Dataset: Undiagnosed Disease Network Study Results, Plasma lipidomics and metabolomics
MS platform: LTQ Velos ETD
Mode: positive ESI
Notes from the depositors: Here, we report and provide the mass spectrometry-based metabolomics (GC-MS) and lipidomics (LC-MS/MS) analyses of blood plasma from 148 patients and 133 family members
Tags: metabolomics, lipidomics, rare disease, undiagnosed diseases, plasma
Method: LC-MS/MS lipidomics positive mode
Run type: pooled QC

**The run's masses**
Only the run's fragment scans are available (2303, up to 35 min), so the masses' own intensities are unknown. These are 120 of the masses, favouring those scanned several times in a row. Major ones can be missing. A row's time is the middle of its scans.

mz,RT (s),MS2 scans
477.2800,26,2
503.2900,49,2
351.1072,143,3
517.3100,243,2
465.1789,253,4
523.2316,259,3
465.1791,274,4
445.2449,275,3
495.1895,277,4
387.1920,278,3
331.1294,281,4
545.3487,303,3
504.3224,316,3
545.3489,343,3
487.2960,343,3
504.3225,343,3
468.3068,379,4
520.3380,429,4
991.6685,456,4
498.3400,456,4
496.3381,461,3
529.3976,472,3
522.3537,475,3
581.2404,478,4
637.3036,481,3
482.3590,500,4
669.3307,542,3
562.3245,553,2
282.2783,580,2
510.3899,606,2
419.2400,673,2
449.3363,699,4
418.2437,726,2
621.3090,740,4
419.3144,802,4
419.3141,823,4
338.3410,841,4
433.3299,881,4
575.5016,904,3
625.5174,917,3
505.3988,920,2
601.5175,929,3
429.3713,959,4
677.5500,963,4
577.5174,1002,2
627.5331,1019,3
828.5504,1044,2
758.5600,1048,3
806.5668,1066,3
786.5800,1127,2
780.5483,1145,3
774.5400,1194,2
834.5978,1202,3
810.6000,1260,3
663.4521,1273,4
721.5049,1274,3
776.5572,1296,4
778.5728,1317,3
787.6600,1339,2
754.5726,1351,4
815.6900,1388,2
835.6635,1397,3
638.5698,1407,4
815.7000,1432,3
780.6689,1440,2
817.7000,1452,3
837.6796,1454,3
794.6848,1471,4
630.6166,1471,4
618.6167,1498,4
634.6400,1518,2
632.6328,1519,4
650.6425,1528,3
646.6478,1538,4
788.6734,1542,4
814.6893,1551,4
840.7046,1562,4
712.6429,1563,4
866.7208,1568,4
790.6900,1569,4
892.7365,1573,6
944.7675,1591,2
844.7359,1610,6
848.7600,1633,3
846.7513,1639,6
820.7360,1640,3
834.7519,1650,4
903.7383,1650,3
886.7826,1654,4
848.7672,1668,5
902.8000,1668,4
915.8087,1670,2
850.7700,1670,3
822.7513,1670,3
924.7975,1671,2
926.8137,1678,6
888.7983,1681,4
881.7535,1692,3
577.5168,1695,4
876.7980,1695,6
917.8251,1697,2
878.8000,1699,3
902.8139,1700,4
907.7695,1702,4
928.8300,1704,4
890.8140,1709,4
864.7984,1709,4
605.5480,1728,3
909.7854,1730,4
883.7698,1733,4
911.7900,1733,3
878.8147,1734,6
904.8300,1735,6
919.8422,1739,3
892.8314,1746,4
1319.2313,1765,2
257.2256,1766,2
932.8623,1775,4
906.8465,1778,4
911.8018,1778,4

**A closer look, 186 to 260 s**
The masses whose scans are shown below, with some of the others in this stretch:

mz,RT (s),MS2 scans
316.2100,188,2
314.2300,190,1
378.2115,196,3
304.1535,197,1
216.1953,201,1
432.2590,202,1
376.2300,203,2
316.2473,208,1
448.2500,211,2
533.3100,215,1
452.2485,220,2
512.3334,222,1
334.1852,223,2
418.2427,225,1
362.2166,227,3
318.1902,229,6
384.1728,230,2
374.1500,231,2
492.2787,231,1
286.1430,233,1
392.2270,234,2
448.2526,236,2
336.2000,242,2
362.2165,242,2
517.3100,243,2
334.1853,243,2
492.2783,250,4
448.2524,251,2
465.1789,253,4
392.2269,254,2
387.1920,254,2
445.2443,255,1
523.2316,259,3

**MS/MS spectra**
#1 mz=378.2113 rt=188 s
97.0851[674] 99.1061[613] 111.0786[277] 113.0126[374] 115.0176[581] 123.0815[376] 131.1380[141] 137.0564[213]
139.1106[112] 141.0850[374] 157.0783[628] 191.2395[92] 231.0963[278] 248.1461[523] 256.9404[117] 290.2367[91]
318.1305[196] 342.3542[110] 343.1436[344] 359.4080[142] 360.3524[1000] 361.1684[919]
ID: Ion formula probably C17H32NO8+. A better scan would help confirm this.

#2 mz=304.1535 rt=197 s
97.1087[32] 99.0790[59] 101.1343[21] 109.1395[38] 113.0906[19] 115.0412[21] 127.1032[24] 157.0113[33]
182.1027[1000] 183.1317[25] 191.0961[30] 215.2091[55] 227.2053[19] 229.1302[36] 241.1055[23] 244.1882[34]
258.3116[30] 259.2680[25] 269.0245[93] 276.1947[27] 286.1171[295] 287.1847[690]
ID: Ion formula C17H22NO4+; adduct and structure open. A better scan would help confirm this.

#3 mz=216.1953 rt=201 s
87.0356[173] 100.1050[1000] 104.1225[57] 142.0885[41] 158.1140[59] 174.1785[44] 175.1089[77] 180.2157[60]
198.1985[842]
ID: Ion formula C12H26NO2+; adduct and structure open. A better scan would help confirm this.

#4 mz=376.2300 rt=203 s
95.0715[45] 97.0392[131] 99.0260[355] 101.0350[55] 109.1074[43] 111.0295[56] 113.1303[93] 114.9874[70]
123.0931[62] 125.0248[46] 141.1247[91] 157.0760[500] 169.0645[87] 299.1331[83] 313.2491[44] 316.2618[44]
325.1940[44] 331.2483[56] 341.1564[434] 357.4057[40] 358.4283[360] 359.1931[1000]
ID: Small ions: 157.0760 C10H9N2+, 97.0392 C4H5N2O+. Formula: undetermined. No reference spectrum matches.

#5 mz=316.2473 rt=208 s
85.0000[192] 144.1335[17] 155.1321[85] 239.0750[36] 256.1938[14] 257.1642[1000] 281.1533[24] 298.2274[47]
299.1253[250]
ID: Ion formula probably C17H34NO4+.

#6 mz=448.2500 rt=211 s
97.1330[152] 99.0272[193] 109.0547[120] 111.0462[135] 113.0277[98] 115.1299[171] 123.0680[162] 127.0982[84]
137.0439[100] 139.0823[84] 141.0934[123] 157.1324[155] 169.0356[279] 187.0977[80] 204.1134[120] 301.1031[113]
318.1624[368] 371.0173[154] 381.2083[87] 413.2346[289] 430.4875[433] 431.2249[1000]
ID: Neutral losses: NH3 to 431.2249. Formula: undetermined. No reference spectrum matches.

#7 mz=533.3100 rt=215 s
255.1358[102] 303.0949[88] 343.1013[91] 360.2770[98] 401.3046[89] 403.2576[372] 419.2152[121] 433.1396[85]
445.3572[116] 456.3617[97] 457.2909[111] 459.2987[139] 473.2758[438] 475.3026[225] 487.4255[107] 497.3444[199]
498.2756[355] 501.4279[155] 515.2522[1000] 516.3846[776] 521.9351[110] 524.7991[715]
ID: Ion formula probably C30H45O8+. A better scan would help confirm this. Much of the strong signal is not assigned to this ion.

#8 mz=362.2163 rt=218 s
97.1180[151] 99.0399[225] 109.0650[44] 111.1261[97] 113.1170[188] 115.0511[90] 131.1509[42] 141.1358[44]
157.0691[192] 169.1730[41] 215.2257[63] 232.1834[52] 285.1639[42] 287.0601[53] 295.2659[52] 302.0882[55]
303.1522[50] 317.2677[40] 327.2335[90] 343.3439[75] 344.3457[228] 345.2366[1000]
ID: Ion formula C17H32NO7+; adduct and structure open. A better scan would help confirm this. Much of the strong signal is not assigned to this ion.

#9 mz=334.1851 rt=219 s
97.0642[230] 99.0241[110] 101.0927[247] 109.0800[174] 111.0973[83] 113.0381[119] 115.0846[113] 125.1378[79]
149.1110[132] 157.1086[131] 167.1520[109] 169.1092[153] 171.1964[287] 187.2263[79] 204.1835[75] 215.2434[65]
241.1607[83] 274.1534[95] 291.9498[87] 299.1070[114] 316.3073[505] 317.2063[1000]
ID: Ion formula C15H28NO7+; adduct and structure open. A better scan would help confirm this.

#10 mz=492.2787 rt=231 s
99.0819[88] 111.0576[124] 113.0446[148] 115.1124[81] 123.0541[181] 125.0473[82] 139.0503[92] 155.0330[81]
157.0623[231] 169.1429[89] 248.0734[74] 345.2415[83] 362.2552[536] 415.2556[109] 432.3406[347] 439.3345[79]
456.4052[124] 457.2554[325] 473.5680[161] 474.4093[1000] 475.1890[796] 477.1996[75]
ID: Ion formula C23H42NO10+; adduct and structure open. A better scan would help confirm this.

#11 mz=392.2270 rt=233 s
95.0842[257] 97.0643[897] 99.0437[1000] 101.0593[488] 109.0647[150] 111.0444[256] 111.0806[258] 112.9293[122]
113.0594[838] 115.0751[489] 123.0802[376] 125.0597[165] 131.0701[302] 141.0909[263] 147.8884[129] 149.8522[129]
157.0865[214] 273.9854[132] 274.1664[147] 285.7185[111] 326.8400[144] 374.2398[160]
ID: Ion formula probably C18H34NO8+. Confidence 0.64.
Fragment ions: 97.0643 C6H9O+; 99.0437 C5H7O2+; 101.0593 C5H9O2+; 109.0647 C7H9O+; 111.0444 C6H7O2+; 111.0806 C7H11O+; 113.0594 C6H9O2+; 115.0751 C6H11O2+; 123.0802 C8H11O+; 125.0597 C7H9O2+; 131.0701 C6H11O3+; 141.0909 C8H13O2+; 157.0865 C8H13O3+

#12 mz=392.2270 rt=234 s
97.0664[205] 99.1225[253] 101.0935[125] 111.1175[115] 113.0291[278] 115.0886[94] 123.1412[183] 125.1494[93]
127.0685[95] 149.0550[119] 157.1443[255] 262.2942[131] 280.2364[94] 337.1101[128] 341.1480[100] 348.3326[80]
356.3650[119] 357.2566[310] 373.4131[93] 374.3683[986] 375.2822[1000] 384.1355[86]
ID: Ion formula probably C18H34NO8+. A better scan would help confirm this. Much of the strong signal is not assigned to this ion.

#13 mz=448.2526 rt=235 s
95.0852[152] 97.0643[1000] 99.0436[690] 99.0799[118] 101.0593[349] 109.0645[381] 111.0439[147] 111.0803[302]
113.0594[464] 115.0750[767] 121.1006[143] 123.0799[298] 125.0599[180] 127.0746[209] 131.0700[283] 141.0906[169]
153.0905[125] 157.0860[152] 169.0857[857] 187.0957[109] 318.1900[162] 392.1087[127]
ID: Ion formula probably C21H38NO9+. Confidence 0.59.
Fragment ions: 95.0852 C7H11+; 97.0643 C6H9O+; 99.0436 C5H7O2+; 99.0799 C6H11O+; 101.0593 C5H9O2+; 109.0645 C7H9O+; 111.0439 C6H7O2+; 111.0803 C7H11O+; 113.0594 C6H9O2+; 115.0750 C6H11O2+; 121.1006 C9H13+; 123.0799 C8H11O+; 125.0599 C7H9O2+; 127.0746 C7H11O2+; 131.0700 C6H11O3+; 141.0906 C8H13O2+; 153.0905 C9H13O2+; 157.0860 C8H13O3+; 169.0857 C9H13O3+; 187.0957 C9H15O4+; 318.1900 C15H28NO6+

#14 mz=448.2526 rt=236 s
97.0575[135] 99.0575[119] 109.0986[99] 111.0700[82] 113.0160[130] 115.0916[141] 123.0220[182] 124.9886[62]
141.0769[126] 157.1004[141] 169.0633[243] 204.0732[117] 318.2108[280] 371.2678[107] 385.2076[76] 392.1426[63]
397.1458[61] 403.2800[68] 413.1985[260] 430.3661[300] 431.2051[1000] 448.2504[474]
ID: Small ions: 157.1004 C12H13+, 141.0769 C5H9N4O+. Formula: undetermined. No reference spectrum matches.

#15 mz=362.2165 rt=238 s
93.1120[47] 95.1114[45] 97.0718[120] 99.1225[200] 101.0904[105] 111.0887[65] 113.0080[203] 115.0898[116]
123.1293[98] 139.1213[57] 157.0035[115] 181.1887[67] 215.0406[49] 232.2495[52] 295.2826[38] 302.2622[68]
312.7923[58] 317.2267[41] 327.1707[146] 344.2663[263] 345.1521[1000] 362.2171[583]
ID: Ion formula C17H32NO7+; adduct and structure open. A better scan would help confirm this. Much of the strong signal is not assigned to this ion.

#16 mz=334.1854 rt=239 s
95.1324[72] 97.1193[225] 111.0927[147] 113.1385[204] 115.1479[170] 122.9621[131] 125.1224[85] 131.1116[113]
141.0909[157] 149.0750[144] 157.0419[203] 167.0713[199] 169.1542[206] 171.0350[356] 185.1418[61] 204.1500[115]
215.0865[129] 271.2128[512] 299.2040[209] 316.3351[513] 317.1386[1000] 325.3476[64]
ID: Ion formula C15H28NO7+; adduct and structure open. A better scan would help confirm this. Much of the strong signal is not assigned to this ion.

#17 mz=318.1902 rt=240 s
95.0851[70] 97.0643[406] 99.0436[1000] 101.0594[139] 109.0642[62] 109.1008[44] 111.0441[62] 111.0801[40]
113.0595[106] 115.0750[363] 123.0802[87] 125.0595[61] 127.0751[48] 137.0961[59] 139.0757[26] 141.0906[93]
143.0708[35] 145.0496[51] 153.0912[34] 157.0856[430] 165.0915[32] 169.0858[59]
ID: Ion C15H28NO6+, likely [M+NH4]+ of C15H24O6; structure open. Confidence 0.88.
Fragment ions: 95.0851 C7H11+; 97.0643 C6H9O+; 99.0436 C5H7O2+; 101.0594 C5H9O2+; 109.0642 C7H9O+; 109.1008 C8H13+; 111.0441 C6H7O2+; 111.0801 C7H11O+; 113.0595 C6H9O2+; 115.0750 C6H11O2+; 123.0802 C8H11O+; 125.0595 C7H9O2+; 127.0751 C7H11O2+; 137.0961 C9H13O+; 141.0906 C8H13O2+; 145.0496 C6H9O4+; 157.0856 C8H13O3+; 169.0858 C9H13O3+
Structure candidates for C15H24O6 [M+NH4]+, most likely first: CC=COC1C(C2COC(C)(C)O2)OC2OC(C)(C)OC21 (11%); something else (89%)

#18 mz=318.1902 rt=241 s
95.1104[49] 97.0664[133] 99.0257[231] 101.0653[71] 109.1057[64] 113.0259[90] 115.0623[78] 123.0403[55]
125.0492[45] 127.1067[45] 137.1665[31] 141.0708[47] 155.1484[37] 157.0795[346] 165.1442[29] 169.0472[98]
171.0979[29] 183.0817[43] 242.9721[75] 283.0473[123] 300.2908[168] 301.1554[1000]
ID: Ion formula C15H28NO6+; adduct and structure open. A better scan would help confirm this. Much of the strong signal is not assigned to this ion.

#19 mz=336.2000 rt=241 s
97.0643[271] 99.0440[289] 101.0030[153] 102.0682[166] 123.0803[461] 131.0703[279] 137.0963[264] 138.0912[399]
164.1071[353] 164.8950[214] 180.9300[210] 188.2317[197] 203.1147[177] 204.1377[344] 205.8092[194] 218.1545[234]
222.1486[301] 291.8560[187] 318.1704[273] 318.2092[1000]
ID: Ion formula probably C15H30NO7+. Another ion of the same compound would help confirm this. Confidence 0.60.
Fragment ions: 97.0643 C6H9O+; 99.0440 C5H7O2+; 123.0803 C8H11O+; 131.0703 C6H11O3+; 137.0963 C9H13O+; 138.0912 C8H12NO+; 164.1071 C10H14NO+; 204.1377 C13H18NO+; 218.1545 C14H20NO+; 222.1486 C13H20NO2+

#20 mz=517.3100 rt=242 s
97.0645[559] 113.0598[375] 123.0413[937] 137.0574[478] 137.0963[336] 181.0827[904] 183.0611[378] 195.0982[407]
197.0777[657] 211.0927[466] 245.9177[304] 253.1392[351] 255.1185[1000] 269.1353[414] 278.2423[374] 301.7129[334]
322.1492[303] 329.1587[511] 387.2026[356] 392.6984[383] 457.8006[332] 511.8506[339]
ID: Small ions: 137.0963 C9H13O+, 113.0598 C6H9O2+, 97.0645 C6H9O+. Formula: undetermined. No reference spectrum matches.

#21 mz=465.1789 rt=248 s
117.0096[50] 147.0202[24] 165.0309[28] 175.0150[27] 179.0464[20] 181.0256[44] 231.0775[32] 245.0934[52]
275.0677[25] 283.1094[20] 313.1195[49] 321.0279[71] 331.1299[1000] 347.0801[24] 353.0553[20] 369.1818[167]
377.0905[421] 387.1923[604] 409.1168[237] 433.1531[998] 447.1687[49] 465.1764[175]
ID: Neutral losses: CH4O to 433.1531, C4H8 to 409.1168. Formula candidates: C20H35O8P2+ 0.80. Top candidate: [M+H]+ of C20H34O8P2. Assuming C20H35O8P2+: assigned ions: 447.1687 C20H33O7P2+, 433.1531 C19H31O7P2+, 409.1168 C16H27O8P2+, 377.0905 C15H23O7P2+, 369.1818 C19H30O5P+, 321.0279 C11H15O7P2+, 313.1195 C15H22O5P+, 245.0934 C11H18O4P+, 181.0256 C5H10O5P+. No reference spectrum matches.

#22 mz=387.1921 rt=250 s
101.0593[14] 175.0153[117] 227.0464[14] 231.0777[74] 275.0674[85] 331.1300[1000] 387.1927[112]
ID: Neutral losses: C4H8 to 331.1300. Formula candidates: C19H32O6P+ 0.45. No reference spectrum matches.

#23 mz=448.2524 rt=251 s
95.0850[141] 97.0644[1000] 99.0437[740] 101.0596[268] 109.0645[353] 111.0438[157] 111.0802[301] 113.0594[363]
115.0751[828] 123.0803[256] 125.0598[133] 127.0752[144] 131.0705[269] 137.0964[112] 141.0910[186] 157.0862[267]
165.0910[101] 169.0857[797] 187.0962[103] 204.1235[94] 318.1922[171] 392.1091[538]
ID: Ion formula probably C21H38NO9+. Confidence 0.59.
Fragment ions: 95.0850 C7H11+; 97.0644 C6H9O+; 99.0437 C5H7O2+; 101.0596 C5H9O2+; 109.0645 C7H9O+; 111.0438 C6H7O2+; 111.0802 C7H11O+; 113.0594 C6H9O2+; 115.0751 C6H11O2+; 123.0803 C8H11O+; 125.0598 C7H9O2+; 127.0752 C7H11O2+; 131.0705 C6H11O3+; 137.0964 C9H13O+; 141.0910 C8H13O2+; 157.0862 C8H13O3+; 165.0910 C10H13O2+; 169.0857 C9H13O3+; 187.0962 C9H15O4+; 204.1235 C9H18NO4+

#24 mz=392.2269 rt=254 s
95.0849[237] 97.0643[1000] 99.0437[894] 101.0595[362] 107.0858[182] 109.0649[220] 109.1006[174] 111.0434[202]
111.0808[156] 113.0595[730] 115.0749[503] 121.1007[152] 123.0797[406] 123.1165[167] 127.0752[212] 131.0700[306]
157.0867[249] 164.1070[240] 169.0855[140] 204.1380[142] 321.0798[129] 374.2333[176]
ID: Ion formula probably C18H34NO8+. Confidence 0.64.
Fragment ions: 95.0849 C7H11+; 97.0643 C6H9O+; 99.0437 C5H7O2+; 101.0595 C5H9O2+; 107.0858 C8H11+; 109.0649 C7H9O+; 109.1006 C8H13+; 111.0434 C6H7O2+; 111.0808 C7H11O+; 113.0595 C6H9O2+; 115.0749 C6H11O2+; 121.1007 C9H13+; 123.0797 C8H11O+; 123.1165 C9H15+; 127.0752 C7H11O2+; 131.0700 C6H11O3+; 164.1070 C10H14NO+; 169.0855 C9H13O3+; 204.1380 C13H18NO+

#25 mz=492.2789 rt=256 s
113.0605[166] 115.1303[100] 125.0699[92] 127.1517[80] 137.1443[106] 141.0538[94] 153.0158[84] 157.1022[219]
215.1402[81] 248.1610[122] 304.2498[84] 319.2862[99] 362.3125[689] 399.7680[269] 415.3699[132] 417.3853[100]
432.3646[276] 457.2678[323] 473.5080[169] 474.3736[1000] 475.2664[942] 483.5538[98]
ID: Ion formula C23H42NO10+; adduct and structure open. A better scan would help confirm this.

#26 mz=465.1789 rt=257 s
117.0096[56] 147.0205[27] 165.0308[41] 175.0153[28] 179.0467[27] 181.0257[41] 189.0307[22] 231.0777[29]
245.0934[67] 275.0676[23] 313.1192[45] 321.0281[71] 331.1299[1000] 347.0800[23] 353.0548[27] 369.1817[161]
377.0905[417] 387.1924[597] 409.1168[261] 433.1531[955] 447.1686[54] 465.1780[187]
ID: Neutral losses: CH4O to 433.1531, C4H8 to 409.1168. Formula candidates: C20H35O8P2+ 0.80. Top candidate: [M+H]+ of C20H34O8P2. Assuming C20H35O8P2+: fragment formulas: 447.1686 C20H33O7P2+, 433.1531 C19H31O7P2+, 409.1168 C16H27O8P2+, 377.0905 C15H23O7P2+, 369.1817 C19H30O5P+, 321.0281 C11H15O7P2+, 313.1192 C15H22O5P+, 245.0934 C11H18O4P+, 181.0257 C5H10O5P+, 165.0308 C5H10O4P+. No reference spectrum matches.

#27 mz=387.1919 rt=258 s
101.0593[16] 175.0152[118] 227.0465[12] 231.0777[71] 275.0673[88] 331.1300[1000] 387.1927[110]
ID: Ion formula probably C21H32KO4+. Another ion of the same compound would help confirm this. Confidence 0.61.
Fragment ions: 175.0152 C8H8KO2+; 231.0777 C12H16KO2+; 275.0673 C13H16KO4+; 331.1300 C17H24KO4+ loss of C4H8; 387.1927 C21H32KO4+ precursor

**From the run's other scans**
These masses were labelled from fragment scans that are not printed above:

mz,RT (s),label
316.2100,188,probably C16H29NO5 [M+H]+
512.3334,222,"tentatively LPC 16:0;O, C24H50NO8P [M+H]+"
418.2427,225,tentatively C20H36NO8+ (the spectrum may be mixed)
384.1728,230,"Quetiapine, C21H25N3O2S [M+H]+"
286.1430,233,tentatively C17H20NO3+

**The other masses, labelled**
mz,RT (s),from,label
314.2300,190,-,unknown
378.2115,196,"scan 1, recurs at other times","tentatively C17H32NO8+ (perhaps background, or a peak's tail)"
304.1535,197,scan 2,probably C17H22NO4+
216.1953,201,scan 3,probably C12H26NO2+
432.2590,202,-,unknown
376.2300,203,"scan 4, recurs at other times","unknown (perhaps background, or a peak's tail)"
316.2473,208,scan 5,tentatively C17H34NO4+
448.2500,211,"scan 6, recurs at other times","unknown (perhaps background, or a peak's tail)"
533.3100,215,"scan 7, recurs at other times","tentatively C30H45O8+ (the spectrum may be mixed) (perhaps background, or a peak's tail)"
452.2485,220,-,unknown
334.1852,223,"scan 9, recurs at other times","probably C15H28NO7+ (perhaps background, or a peak's tail)"
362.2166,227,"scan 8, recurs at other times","probably C17H32NO7+ (the spectrum may be mixed) (perhaps background, or a peak's tail)"
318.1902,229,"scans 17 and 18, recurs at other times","probably C15H24O6 [M+NH4]+ (perhaps background, or a peak's tail)"
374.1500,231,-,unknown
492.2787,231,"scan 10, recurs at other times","probably C23H42NO10+ (perhaps background, or a peak's tail)"
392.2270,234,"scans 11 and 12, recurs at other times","tentatively C18H34NO8+ (perhaps background, or a peak's tail)"
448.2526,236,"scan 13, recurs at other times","tentatively C21H38NO9+ (perhaps background, or a peak's tail)"
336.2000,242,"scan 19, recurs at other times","tentatively C15H30NO7+ (perhaps background, or a peak's tail)"
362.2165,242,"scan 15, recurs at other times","probably C17H32NO7+ (the spectrum may be mixed) (perhaps background, or a peak's tail)"
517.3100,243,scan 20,unknown
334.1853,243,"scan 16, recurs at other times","probably C15H28NO7+ (the spectrum may be mixed) (perhaps background, or a peak's tail)"
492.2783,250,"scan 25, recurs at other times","probably C23H42NO10+ (perhaps background, or a peak's tail)"
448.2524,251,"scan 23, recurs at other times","tentatively C21H38NO9+ (perhaps background, or a peak's tail)"
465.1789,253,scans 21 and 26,unknown
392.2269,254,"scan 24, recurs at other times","tentatively C18H34NO8+ (perhaps background, or a peak's tail)"
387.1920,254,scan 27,tentatively C21H32KO4+
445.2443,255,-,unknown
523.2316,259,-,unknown